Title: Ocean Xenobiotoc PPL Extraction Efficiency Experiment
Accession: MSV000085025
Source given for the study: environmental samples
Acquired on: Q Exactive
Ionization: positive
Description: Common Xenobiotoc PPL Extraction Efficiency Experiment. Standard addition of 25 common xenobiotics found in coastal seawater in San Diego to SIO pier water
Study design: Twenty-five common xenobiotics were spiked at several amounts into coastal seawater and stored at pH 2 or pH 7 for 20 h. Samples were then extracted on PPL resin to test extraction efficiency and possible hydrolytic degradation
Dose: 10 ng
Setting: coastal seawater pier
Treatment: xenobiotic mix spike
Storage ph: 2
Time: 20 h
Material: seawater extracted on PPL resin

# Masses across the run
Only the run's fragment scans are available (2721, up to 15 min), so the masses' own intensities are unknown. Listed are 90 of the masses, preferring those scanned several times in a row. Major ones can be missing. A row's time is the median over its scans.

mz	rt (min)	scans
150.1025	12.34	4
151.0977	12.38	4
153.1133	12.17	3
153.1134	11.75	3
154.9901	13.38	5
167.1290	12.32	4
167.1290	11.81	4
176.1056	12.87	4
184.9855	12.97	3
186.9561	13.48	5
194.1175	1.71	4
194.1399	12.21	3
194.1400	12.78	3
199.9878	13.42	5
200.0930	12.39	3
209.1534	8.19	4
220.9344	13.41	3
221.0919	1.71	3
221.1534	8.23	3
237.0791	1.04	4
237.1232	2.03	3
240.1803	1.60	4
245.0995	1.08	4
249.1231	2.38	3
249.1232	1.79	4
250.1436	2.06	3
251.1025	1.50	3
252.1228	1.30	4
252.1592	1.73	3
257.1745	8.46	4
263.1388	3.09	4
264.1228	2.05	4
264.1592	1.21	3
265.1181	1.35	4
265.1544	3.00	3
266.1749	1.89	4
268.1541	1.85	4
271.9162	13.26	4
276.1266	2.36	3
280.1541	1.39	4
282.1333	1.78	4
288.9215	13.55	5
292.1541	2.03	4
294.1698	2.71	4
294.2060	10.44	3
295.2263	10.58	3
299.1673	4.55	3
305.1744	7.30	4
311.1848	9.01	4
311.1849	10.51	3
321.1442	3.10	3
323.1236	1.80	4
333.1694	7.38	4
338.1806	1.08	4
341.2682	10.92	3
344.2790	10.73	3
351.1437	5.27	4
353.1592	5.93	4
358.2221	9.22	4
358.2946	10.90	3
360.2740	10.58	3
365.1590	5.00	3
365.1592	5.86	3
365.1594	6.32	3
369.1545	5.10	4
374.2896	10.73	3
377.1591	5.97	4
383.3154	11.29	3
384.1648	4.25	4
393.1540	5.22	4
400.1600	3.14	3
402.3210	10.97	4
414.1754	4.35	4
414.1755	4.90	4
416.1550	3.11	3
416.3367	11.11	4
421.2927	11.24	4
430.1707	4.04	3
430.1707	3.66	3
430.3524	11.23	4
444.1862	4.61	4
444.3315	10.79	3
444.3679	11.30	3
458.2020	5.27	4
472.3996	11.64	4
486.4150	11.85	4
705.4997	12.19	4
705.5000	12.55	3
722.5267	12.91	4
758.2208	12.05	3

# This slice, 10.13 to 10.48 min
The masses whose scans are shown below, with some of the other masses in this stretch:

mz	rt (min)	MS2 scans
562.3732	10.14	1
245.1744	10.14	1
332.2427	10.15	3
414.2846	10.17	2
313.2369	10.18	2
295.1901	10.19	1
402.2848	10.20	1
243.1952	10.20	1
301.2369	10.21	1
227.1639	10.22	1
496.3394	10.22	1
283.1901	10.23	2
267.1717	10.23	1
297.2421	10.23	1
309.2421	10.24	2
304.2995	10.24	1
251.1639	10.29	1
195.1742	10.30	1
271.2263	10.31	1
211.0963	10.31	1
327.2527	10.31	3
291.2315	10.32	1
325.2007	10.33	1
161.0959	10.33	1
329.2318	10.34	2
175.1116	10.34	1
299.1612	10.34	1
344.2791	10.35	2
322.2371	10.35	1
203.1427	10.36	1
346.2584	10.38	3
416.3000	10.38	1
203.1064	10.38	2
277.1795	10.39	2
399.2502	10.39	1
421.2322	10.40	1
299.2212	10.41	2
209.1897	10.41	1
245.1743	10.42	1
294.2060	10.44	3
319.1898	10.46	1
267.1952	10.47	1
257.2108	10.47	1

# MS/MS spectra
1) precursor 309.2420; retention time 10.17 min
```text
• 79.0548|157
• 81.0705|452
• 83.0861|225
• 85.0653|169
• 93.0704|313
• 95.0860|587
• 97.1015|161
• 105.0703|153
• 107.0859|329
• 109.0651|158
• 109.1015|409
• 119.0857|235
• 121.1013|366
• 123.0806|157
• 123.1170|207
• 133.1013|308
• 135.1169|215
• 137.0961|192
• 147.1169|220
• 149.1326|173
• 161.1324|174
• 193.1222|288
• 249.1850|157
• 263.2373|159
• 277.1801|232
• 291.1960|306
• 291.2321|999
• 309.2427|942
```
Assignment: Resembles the [M+H]+ spectrum of b-Caryophyllene oxide (C=C1CCC2OC2(C)CCC2C1CC2(C)C, m/z 221.1900); the precursor differs by +C4H8O2. Ion C19H33O3+, neutral C19H32O3. Treat the relationship as a lead only.
Peak assignments: 309.2427: C19H33O3+ precursor; 291.2321: C19H31O2+; 249.1850: C16H25O2+; 193.1222: C12H17O2+; 161.1324: C12H17+; 149.1326: C11H17+; 147.1169: C11H15+; 137.0961: C9H13O+; 135.1169: C10H15+; 123.1170: C9H15+; 123.0806: C8H11O+; 119.0857: C9H11+; 109.1015: C8H13+; 109.0651: C7H9O+; 107.0859: C8H11+; 105.0703: C8H9+; 97.1015: C7H13+; 95.0860: C7H11+; 93.0704: C7H9+; 85.0653: C5H9O+; 83.0861: C6H11+; 81.0705: C6H9+; 79.0548: C6H7+

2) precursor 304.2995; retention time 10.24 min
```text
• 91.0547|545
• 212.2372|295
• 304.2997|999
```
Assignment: The ion is C21H38N+. Estimated probability 1.00. Likely class: Benzene and substituted derivatives.
Peak assignments: 304.2997: C21H38N+ precursor; 212.2372: C14H30N+; 91.0547: C7H7+

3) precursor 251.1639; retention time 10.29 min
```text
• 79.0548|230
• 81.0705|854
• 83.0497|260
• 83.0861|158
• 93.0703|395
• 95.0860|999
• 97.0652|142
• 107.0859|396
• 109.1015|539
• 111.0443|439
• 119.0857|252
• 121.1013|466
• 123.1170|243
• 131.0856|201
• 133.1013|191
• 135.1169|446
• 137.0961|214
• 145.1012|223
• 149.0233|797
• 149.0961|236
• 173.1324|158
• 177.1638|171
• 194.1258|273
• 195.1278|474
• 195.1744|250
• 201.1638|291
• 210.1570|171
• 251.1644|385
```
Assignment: The ion is C15H23O3+. A better scan would help confirm this. Estimated probability 0.98.
Peak assignments: 251.1644: C15H23O3+ precursor; 195.1744: C13H23O+; 177.1638: C13H21+; 173.1324: C13H17+; 149.0961: C10H13O+; 145.1012: C11H13+; 137.0961: C9H13O+; 135.1169: C10H15+; 131.0856: C10H11+; 123.1170: C9H15+; 119.0857: C9H11+; 111.0443: C6H7O2+; 109.1015: C8H13+; 107.0859: C8H11+; 97.0652: C6H9O+; 95.0860: C7H11+; 93.0703: C7H9+; 83.0861: C6H11+; 83.0497: C5H7O+; 81.0705: C6H9+; 79.0548: C6H7+

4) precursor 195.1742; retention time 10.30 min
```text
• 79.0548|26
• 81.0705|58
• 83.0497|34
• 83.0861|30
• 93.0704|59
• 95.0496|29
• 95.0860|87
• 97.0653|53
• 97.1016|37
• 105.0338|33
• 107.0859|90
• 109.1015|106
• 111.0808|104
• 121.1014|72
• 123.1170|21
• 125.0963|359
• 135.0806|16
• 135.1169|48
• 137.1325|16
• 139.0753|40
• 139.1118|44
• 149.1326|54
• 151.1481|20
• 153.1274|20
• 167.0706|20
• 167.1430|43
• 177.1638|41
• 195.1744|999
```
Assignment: The ion is C13H23O+. Estimated probability 1.00.
Peak assignments: 195.1744: C13H23O+ precursor; 177.1638: C13H21+; 167.1430: C11H19O+; 153.1274: C10H17O+; 151.1481: C11H19+; 149.1326: C11H17+; 139.1118: C9H15O+; 137.1325: C10H17+; 135.1169: C10H15+; 125.0963: C8H13O+; 123.1170: C9H15+; 111.0808: C7H11O+; 109.1015: C8H13+; 107.0859: C8H11+; 97.1016: C7H13+; 97.0653: C6H9O+; 95.0860: C7H11+; 95.0496: C6H7O+; 93.0704: C7H9+; 83.0861: C6H11+; 83.0497: C5H7O+; 81.0705: C6H9+; 79.0548: C6H7+

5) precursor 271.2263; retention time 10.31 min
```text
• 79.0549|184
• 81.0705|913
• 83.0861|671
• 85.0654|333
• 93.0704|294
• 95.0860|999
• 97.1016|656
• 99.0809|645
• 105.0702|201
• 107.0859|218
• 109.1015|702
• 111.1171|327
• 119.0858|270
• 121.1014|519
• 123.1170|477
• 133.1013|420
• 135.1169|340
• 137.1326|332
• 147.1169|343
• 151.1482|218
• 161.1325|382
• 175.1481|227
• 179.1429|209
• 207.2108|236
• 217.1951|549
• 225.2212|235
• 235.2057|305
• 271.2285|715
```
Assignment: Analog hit: 12-Hydroxy lauric acid | O=C(O)CCCCCCCCCCCO | [M+H]+ | delta +54.0470 | +C4H6. So [M+H]+ of C16H30O3. Treat the relationship as a lead only.
Peak assignments: 271.2285: C16H31O3+ precursor; 235.2057: C16H27O+; 217.1951: C16H25+; 175.1481: C13H19+; 151.1482: C11H19+; 147.1169: C11H15+; 137.1326: C10H17+; 135.1169: C10H15+; 123.1170: C9H15+; 111.1171: C8H15+; 109.1015: C8H13+; 107.0859: C8H11+; 99.0809: C6H11O+; 97.1016: C7H13+; 95.0860: C7H11+; 93.0704: C7H9+; 85.0654: C5H9O+; 83.0861: C6H11+; 81.0705: C6H9+; 79.0549: C6H7+

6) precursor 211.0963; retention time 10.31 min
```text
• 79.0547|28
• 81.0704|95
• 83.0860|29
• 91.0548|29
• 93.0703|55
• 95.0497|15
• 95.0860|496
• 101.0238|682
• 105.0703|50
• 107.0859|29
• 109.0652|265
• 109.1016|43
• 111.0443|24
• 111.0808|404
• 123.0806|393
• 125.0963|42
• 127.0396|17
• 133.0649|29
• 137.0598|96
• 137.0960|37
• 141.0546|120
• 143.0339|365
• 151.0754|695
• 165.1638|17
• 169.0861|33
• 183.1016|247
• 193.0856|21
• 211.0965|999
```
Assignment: The ion is C11H15O4+. Estimated probability 1.00.
Peak assignments: 211.0965: C11H15O4+ precursor; 183.1016: C10H15O3+; 169.0861: C9H13O3+; 151.0754: C9H11O2+; 143.0339: C6H7O4+; 141.0546: C7H9O3+; 137.0960: C9H13O+; 137.0598: C8H9O2+; 133.0649: C9H9O+; 125.0963: C8H13O+; 123.0806: C8H11O+; 111.0808: C7H11O+; 109.1016: C8H13+; 109.0652: C7H9O+; 107.0859: C8H11+; 105.0703: C8H9+; 101.0238: C4H5O3+; 95.0860: C7H11+; 93.0703: C7H9+; 91.0548: C7H7+; 83.0860: C6H11+; 81.0704: C6H9+; 79.0547: C6H7+

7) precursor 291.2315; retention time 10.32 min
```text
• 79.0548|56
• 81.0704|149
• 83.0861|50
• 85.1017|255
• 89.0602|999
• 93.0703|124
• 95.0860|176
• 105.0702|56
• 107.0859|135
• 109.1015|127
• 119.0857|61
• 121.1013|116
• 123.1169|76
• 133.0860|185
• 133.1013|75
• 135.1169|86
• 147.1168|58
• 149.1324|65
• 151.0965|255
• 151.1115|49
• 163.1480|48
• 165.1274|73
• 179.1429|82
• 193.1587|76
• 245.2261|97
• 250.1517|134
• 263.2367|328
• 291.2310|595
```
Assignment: The ion is C19H31O2+. Estimated probability 1.00.
Peak assignments: 291.2310: C19H31O2+ precursor; 263.2367: C18H31O+; 245.2261: C18H29+; 193.1587: C13H21O+; 179.1429: C12H19O+; 165.1274: C11H17O+; 163.1480: C12H19+; 151.1115: C10H15O+; 149.1324: C11H17+; 147.1168: C11H15+; 135.1169: C10H15+; 123.1169: C9H15+; 119.0857: C9H11+; 109.1015: C8H13+; 107.0859: C8H11+; 105.0702: C8H9+; 95.0860: C7H11+; 93.0703: C7H9+; 85.1017: C6H13+; 83.0861: C6H11+; 81.0704: C6H9+; 79.0548: C6H7+

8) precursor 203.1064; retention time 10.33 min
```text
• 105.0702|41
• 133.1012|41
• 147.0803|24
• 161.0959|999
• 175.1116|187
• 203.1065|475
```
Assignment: The ion is C13H15O2+. Estimated probability 1.00.
Peak assignments: 203.1065: C13H15O2+ precursor; 175.1116: C12H15O+; 161.0959: C11H13O+; 105.0702: C8H9+

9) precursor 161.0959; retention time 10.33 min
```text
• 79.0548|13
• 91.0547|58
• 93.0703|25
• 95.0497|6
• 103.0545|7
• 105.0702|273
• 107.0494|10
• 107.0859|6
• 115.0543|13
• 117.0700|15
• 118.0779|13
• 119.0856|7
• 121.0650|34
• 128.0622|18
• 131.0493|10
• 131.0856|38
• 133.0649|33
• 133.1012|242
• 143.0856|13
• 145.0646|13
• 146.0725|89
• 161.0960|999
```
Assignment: The ion is C11H13O+. Estimated probability 1.00.
Peak assignments: 161.0960: C11H13O+ precursor; 146.0725: C10H10O+•; 145.0646: C10H9O+; 143.0856: C11H11+; 133.0649: C9H9O+; 131.0856: C10H11+; 121.0650: C8H9O+; 117.0700: C9H9+; 115.0543: C9H7+; 105.0702: C8H9+; 93.0703: C7H9+; 91.0547: C7H7+; 79.0548: C6H7+

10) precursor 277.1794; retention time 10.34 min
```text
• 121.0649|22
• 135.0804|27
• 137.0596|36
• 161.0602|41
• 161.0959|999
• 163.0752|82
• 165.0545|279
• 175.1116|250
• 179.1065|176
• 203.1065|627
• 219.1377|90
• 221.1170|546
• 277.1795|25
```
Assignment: The ion is C17H25O3+. Estimated probability 1.00.
Peak assignments: 277.1795: C17H25O3+ precursor; 221.1170: C13H17O3+; 219.1377: C14H19O2+; 203.1065: C13H15O2+; 179.1065: C11H15O2+; 175.1116: C12H15O+; 165.0545: C9H9O3+; 163.0752: C10H11O2+; 161.0959: C11H13O+; 161.0602: C10H9O2+

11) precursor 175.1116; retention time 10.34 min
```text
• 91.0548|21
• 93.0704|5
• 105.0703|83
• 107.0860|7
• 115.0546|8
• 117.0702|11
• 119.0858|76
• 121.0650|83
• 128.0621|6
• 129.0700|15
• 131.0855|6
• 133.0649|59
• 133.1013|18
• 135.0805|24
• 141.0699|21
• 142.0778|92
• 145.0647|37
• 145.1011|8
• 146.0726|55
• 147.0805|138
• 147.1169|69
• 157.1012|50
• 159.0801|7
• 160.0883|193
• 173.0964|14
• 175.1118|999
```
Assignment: The ion is C12H15O+. Estimated probability 1.00.
Peak assignments: 175.1118: C12H15O+ precursor; 160.0883: C11H12O+•; 157.1012: C12H13+; 147.1169: C11H15+; 147.0805: C10H11O+; 146.0726: C10H10O+•; 145.1011: C11H13+; 145.0647: C10H9O+; 142.0778: C11H10+•; 141.0699: C11H9+; 135.0805: C9H11O+; 133.0649: C9H9O+; 129.0700: C10H9+; 121.0650: C8H9O+; 119.0858: C9H11+; 117.0702: C9H9+; 115.0546: C9H7+; 105.0703: C8H9+; 91.0548: C7H7+

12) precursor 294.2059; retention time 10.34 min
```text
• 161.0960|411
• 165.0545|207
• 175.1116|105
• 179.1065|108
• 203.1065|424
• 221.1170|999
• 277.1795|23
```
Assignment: The ion is C17H28NO3+. Estimated probability 1.00. Likely class: Benzene and substituted derivatives.
Peak assignments: 221.1170: C13H17O3+; 179.1065: C11H15O2+; 175.1116: C12H15O+; 165.0545: C9H9O3+; 161.0960: C11H13O+

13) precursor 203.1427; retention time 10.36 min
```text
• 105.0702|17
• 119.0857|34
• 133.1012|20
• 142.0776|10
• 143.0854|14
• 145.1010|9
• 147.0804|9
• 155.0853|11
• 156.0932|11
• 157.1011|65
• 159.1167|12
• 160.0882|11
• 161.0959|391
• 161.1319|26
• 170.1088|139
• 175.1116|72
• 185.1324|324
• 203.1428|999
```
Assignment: C14H19O+; most likely C14H18O as [M+H]+. No structure assigned. Estimated probability 0.71.
Peak assignments: 203.1428: C14H19O+ precursor; 185.1324: C14H17+; 175.1116: C12H15O+; 170.1088: C13H14+•; 161.1319: C12H17+; 161.0959: C11H13O+; 157.1011: C12H13+; 119.0857: C9H11+; 105.0702: C8H9+

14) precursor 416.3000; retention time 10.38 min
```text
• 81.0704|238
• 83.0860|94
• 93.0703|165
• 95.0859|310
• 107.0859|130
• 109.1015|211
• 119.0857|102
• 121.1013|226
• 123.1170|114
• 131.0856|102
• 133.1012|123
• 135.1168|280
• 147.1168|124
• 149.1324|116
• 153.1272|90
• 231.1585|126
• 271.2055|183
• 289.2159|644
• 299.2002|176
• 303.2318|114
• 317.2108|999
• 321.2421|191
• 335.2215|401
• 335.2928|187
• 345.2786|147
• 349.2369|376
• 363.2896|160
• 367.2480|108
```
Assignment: C22H42NO6+; most likely C22H38O6 as [M+NH4]+. No structure assigned. Estimated probability 0.90.
Peak assignments: 367.2480: C21H35O5+; 335.2215: C20H31O4+; 303.2318: C20H31O2+; 271.2055: C19H27O+; 153.1272: C10H17O+; 149.1324: C11H17+; 147.1168: C11H15+; 135.1168: C10H15+; 131.0856: C10H11+; 123.1170: C9H15+; 119.0857: C9H11+; 109.1015: C8H13+; 107.0859: C8H11+; 95.0859: C7H11+; 93.0703: C7H9+; 83.0860: C6H11+; 81.0704: C6H9+

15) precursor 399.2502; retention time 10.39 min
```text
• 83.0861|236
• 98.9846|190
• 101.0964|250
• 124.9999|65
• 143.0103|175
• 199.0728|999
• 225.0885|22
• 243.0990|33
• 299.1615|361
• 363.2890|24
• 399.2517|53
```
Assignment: [M+H]+, C18H39O7P, C(CC)COCCOP(=O)(OCCOCCCC)OCCOCCCC, Tri(butoxyethyl)phosphate [level 2].
Peak assignments: 399.2517: C18H40O7P+ precursor; 299.1615: C12H28O6P+ from *OP(=O)(OCCOCCCC)OCCOCCCC; 243.0990: C8H20O6P+; 225.0885: C8H18O5P+; 199.0728: C6H16O5P+; 143.0103: C2H8O5P+; 124.9999: C2H6O4P+; 101.0964: C6H13O+ from *CCOCCCC; 98.9846: H4O4P+; 83.0861: C6H11+

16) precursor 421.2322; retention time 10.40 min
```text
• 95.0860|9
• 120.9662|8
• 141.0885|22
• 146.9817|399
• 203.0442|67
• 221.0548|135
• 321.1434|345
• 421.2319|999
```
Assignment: Appears at about the same time as scan 15, and together they fit one molecule, C18H39O7P, as [M+H]+ there and [M+Na]+ here. The ion is then C18H39NaO7P+.
Ranked candidates for C18H39O7P [M+Na]+: Tri(butoxyethyl)phosphate, CCCCOCCOP(=O)(OCCOCCCC)OCCOCCCC, p=0.17; not listed, p=0.83
Peak assignments: 421.2319: C18H39NaO7P+ precursor; 221.0548: C6H15NaO5P+; 203.0442: C6H13NaO4P+; 146.9817: C2H5NaO4P+; 141.0885: C6H14NaO2+

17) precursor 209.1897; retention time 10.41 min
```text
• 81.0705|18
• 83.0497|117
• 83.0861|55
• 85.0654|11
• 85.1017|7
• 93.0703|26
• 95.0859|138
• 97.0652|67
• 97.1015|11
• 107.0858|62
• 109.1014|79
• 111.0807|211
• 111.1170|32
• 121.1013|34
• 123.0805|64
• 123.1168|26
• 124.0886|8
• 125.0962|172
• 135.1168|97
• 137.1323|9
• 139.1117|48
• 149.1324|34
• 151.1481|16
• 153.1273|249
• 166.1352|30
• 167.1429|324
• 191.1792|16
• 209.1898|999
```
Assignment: The ion is C14H25O+. Estimated probability 1.00.
Peak assignments: 209.1898: C14H25O+ precursor; 191.1792: C14H23+; 167.1429: C11H19O+; 153.1273: C10H17O+; 151.1481: C11H19+; 149.1324: C11H17+; 139.1117: C9H15O+; 135.1168: C10H15+; 125.0962: C8H13O+; 123.1168: C9H15+; 123.0805: C8H11O+; 111.1170: C8H15+; 111.0807: C7H11O+; 109.1014: C8H13+; 107.0858: C8H11+; 97.0652: C6H9O+; 95.0859: C7H11+; 93.0703: C7H9+; 83.0861: C6H11+; 83.0497: C5H7O+; 81.0705: C6H9+

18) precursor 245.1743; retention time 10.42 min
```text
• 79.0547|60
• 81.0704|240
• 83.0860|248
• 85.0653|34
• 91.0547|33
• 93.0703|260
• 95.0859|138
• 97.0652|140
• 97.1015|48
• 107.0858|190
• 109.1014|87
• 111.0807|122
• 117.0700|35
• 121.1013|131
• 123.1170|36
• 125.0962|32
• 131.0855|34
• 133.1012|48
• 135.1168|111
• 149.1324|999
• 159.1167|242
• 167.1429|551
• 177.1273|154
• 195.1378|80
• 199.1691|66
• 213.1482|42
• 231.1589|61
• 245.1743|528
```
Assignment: The ion is C13H25O4+. Estimated probability 1.00.
Peak assignments: 245.1743: C13H25O4+ precursor; 231.1589: C12H23O4+; 213.1482: C12H21O3+; 199.1691: C12H23O2+; 195.1378: C12H19O2+; 177.1273: C12H17O+; 167.1429: C11H19O+; 159.1167: C12H15+; 149.1324: C11H17+; 135.1168: C10H15+; 111.0807: C7H11O+; 109.1014: C8H13+; 107.0858: C8H11+; 97.1015: C7H13+; 97.0652: C6H9O+; 95.0859: C7H11+; 93.0703: C7H9+; 83.0860: C6H11+; 81.0704: C6H9+; 79.0547: C6H7+

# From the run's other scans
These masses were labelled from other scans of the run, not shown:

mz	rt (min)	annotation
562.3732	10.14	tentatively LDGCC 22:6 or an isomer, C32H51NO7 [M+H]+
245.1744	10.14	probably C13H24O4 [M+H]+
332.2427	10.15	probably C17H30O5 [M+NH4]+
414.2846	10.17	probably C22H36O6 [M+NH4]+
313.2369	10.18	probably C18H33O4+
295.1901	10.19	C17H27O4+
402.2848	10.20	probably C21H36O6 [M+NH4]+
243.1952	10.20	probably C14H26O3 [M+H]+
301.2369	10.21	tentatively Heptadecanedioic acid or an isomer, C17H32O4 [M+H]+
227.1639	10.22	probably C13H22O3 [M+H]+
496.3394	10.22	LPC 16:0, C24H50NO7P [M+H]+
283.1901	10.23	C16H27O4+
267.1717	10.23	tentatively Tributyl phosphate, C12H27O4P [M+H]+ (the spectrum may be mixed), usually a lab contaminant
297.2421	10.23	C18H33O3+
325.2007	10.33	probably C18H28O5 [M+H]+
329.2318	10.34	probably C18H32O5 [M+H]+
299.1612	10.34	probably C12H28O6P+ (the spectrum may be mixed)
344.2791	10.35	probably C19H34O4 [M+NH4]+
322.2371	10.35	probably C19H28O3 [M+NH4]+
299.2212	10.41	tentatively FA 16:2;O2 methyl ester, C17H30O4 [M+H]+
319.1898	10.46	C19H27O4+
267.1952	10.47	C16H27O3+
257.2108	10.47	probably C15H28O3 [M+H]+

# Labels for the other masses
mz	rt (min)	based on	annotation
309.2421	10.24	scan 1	probably C19H32O3 [M+H]+
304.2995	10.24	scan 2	C21H38N+
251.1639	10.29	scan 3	probably C15H23O3+
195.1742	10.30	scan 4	C13H23O+
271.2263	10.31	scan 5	probably C16H30O3 [M+H]+
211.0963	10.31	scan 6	C11H15O4+
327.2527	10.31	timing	probably [M+H]+ of the molecule that gives 344.2791 (C19H34O4)
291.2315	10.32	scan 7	C19H31O2+
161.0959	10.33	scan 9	C11H13O+
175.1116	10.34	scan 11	C12H15O+
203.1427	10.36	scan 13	probably C14H18O [M+H]+
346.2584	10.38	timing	probably [M+NH4]+ of the molecule that gives 329.2318 (C18H32O5)
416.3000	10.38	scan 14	probably C22H38O6 [M+NH4]+
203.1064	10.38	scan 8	C13H15O2+
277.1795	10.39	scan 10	C17H25O3+
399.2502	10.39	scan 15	putatively Tri(butoxyethyl)phosphate, C18H39O7P [M+H]+, usually a lab contaminant
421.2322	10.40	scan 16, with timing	probably [M+Na]+ of the molecule that gives 399.2502 (putatively Tri(butoxyethyl)phosphate), usually a lab contaminant
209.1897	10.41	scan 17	C14H25O+
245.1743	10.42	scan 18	C13H25O4+
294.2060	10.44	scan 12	C17H28NO3+

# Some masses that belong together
- At 10.34 min, 2 masses probably come from one molecule, C18H32O5: 329.2318 [M+H]+ and 346.2584 [M+NH4]+.
- At 10.35 min, 2 masses probably come from one molecule, C19H34O4: 344.2791 [M+NH4]+ and 327.2527 [M+H]+.
- At 10.39 min, 2 masses probably come from one molecule, putatively Tri(butoxyethyl)phosphate (C18H39O7P), usually a lab contaminant: 399.2502 [M+H]+ and 421.2322 [M+Na]+.